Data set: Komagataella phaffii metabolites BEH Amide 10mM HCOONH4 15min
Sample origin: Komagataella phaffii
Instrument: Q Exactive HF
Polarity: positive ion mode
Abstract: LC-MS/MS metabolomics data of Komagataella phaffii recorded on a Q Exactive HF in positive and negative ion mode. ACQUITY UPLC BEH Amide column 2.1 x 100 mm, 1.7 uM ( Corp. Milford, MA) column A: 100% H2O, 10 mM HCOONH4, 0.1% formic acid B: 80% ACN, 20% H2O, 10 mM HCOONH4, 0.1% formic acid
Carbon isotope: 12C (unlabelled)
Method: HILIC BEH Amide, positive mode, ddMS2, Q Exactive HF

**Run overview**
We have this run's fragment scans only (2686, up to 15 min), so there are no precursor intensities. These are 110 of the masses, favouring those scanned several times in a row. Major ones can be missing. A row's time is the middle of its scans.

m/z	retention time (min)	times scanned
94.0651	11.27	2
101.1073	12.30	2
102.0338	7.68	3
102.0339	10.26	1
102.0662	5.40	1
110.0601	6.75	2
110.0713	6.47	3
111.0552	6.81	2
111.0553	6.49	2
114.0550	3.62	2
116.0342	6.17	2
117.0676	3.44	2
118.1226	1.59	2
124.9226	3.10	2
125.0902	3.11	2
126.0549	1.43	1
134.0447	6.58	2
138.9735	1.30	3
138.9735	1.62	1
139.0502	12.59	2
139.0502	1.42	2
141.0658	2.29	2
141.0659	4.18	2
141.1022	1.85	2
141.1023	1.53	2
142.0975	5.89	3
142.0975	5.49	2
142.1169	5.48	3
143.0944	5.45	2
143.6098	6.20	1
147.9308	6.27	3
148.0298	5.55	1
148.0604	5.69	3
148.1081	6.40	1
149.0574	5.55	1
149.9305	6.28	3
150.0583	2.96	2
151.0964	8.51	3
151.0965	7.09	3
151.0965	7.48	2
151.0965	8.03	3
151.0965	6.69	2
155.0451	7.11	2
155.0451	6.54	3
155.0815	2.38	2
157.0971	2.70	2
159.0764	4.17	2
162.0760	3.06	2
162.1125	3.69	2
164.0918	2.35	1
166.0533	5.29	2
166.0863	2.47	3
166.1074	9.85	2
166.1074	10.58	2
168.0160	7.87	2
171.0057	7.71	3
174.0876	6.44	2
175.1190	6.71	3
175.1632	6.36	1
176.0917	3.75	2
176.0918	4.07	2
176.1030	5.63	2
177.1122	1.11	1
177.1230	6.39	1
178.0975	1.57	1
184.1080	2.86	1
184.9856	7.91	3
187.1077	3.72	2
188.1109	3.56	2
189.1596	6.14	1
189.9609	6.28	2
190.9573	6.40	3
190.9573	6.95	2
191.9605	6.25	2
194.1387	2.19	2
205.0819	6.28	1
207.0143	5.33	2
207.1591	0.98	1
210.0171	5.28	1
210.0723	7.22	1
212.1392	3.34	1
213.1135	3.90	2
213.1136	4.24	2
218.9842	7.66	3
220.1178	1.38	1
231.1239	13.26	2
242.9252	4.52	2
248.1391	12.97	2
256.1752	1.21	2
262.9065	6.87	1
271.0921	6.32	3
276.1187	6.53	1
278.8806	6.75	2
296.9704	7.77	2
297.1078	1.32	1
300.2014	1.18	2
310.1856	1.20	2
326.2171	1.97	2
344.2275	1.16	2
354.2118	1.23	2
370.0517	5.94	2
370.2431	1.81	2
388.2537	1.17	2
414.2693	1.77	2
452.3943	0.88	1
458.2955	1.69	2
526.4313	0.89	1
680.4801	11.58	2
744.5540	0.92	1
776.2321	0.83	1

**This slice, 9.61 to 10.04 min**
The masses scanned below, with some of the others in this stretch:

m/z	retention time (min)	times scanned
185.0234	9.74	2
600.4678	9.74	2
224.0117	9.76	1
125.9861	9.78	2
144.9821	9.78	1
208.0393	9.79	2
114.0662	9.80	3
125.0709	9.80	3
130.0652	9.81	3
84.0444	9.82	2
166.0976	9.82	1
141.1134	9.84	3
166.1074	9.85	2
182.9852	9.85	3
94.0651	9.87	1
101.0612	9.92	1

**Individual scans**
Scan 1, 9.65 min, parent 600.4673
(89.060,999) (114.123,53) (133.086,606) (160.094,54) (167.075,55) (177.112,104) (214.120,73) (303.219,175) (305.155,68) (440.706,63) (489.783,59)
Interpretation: Polidocanol, CCCCCCCCCCCCOCCOCCOCCOCCOCCOCCOCCOCCOCCO or a close isomer (C30H62O10, [M+NH4]+). (p = 0.94). Likely class: Organooxygen compounds.
Ranked candidates for C30H62O10 [M+NH4]+:
Polidocanol, CCCCCCCCCCCCOCCOCCOCCOCCOCCOCCOCCOCCOCCO, p=0.42
something else, p=0.58
Annotated peaks:
303.219 C19H29NO2+•
177.112 C8H17O4+
133.086 C6H13O3+
89.060 C4H9O2+

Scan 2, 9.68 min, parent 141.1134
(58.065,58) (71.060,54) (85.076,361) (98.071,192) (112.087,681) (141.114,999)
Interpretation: Neutral formula C6H12N4 ([M+H]+); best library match Methenamine, SMILES C1N2CN3CN1CN(C2)C3. Class: Triazinanes.
Annotated peaks:
141.114 C6H13N4+ precursor
112.087 C5H10N3+
98.071 C4H8N3+
85.076 C4H9N2+
71.060 C3H7N2+
58.065 C3H8N+

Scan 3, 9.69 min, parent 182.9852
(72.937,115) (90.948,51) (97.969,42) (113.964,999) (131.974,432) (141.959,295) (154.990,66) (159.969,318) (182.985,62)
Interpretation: Reads as inorganic or metal-containing ion. (p = 0.80)

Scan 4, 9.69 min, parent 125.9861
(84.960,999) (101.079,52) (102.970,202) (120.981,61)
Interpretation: Likely calcium adduct ion: CaC3H4NO2+. (p = 0.65)

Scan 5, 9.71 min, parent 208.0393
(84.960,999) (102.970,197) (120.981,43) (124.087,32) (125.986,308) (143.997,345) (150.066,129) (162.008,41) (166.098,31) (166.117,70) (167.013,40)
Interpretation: Likely calcium adduct ion: CaC7H10N3O2+. (p = 0.80)

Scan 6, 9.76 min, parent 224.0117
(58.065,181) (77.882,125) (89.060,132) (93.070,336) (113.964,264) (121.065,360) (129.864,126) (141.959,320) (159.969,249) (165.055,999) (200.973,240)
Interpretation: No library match. No formula scored well.

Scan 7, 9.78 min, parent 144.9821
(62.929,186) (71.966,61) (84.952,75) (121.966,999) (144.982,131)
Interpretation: Reads as inorganic or metal-containing ion. (p = 0.65)

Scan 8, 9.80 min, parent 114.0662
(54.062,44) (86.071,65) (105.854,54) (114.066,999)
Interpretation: Likely formula C4H7N3O ([M+H]+, ion C4H8N3O+).

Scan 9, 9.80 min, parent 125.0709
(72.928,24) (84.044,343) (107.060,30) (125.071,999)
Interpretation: The ion is C6H9N2O+. (p = 0.99).
Annotated peaks:
125.071 C6H9N2O+ precursor
107.060 C6H7N2+
84.044 C4H6NO+

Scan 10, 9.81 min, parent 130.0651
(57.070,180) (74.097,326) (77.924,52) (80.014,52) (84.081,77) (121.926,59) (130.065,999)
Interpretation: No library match. No formula scored well.

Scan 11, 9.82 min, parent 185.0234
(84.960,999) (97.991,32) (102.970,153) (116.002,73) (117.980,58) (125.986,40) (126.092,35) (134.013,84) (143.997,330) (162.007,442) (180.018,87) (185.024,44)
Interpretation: Likely calcium adduct ion: CaC5H9N2O3+. (p = 0.93)

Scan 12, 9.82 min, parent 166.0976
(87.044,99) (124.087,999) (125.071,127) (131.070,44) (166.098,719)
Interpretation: Likely formula C8H11N3O ([M+H]+, ion C8H12N3O+). (p = 0.94).
Annotated peaks:
166.098 C8H12N3O+ precursor
125.071 C6H9N2O+
124.087 C6H10N3+

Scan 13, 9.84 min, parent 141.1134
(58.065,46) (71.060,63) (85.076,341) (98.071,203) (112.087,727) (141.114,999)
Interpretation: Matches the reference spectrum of Methenamine. Formula C6H12N4, ion [M+H]+, structure N12CN3CN(CN(C3)C1)C2. A positional isomer or stereoisomer could give the same spectrum. (Organoheterocyclic compounds / Triazinanes).
Annotated peaks:
141.114 C6H13N4+ precursor
112.087 C5H10N3+
98.071 C4H8N3+
85.076 C4H9N2+
71.060 C3H7N2+
58.065 C3H8N+

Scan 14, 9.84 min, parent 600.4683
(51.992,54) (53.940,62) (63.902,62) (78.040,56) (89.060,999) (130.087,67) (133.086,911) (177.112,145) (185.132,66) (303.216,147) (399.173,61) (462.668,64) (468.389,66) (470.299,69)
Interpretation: Polidocanol, CCCCCCCCCCCCOCCOCCOCCOCCOCCOCCOCCOCCOCCO or a close isomer (C30H62O10, [M+NH4]+). (p = 0.94). Likely class: Organooxygen compounds.
Ranked candidates for C30H62O10 [M+NH4]+:
Polidocanol, CCCCCCCCCCCCOCCOCCOCCOCCOCCOCCOCCOCCOCCO, p=0.42
something else, p=0.58
Annotated peaks:
185.132 C14H17+
177.112 C8H17O4+
133.086 C6H13O3+
89.060 C4H9O2+

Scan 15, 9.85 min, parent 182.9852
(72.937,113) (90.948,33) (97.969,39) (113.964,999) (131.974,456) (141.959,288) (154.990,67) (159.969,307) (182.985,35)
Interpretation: Reads as inorganic or metal-containing ion. (p = 0.80)

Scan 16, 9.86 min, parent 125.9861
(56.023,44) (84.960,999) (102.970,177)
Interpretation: Likely calcium adduct ion: CaC3H4NO2+. A better scan would help confirm this. (p = 0.84)

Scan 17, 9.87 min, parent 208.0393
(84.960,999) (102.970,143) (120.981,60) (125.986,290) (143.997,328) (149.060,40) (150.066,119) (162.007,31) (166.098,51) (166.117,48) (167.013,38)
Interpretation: Likely calcium adduct ion: CaC7H10N3O2+. (p = 0.80)

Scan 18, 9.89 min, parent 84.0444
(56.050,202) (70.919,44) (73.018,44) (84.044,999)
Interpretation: Likely formula C4H5NO ([M+H]+, ion C4H6NO+). (p = 0.91).
Annotated peaks:
84.044 C4H6NO+ precursor
56.050 C3H6N+

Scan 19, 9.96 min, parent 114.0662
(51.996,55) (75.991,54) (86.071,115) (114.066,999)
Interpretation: Likely formula C4H7N3O ([M+H]+, ion C4H8N3O+). (p = 0.98).
Ranked candidates for C4H7N3O [M+H]+:
Creatinine, CN1CC(=O)NC1=N, p=0.30
something else, p=0.70
Annotated peaks:
114.066 C4H8N3O+ precursor
86.071 C3H8N3+

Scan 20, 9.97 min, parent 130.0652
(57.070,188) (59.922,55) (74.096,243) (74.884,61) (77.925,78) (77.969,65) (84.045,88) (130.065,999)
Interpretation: Best ion formula, uncertain: C9H8N+.

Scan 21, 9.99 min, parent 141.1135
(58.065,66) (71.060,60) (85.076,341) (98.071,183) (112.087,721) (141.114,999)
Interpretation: [M+H]+ of Methenamine (C6H12N4); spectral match. C1N2CN3CN1CN(C2)C3.
Annotated peaks:
141.114 C6H13N4+ precursor
112.087 C5H10N3+
98.071 C4H8N3+
85.076 C4H9N2+
71.060 C3H7N2+
58.065 C3H8N+

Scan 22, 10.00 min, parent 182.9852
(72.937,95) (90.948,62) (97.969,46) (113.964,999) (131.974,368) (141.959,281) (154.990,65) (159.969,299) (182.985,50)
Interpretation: Reads as inorganic or metal-containing ion. (p = 0.80)

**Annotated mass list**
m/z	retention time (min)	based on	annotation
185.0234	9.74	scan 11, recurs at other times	probably a calcium adduct ion (perhaps background, or a peak's tail)
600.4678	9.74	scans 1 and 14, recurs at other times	Polidocanol or an isomer, C30H62O10 [M+NH4]+, usually a lab contaminant (perhaps background, or a peak's tail)
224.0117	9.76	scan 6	not assigned
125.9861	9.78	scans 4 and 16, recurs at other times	probably a calcium adduct ion (perhaps background, or a peak's tail)
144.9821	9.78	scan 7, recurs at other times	probably an inorganic or metal-containing ion (perhaps background, or a peak's tail)
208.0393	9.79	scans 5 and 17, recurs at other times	probably a calcium adduct ion (perhaps background, or a peak's tail)
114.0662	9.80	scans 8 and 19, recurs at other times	probably C4H7N3O [M+H]+ (perhaps background, or a peak's tail)
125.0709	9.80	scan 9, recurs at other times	C6H9N2O+ (perhaps background, or a peak's tail)
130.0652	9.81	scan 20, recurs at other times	tentatively C9H8N+ (perhaps background, or a peak's tail)
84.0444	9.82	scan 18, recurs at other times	probably C4H5NO [M+H]+ (perhaps background, or a peak's tail)
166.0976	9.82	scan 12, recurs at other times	probably C8H11N3O [M+H]+ (perhaps background, or a peak's tail)
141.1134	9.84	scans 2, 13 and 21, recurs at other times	putatively Methenamine, C6H12N4 [M+H]+, usually a lab contaminant (perhaps background, or a peak's tail)
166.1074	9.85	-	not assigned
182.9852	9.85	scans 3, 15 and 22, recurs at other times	probably an inorganic or metal-containing ion (perhaps background, or a peak's tail)
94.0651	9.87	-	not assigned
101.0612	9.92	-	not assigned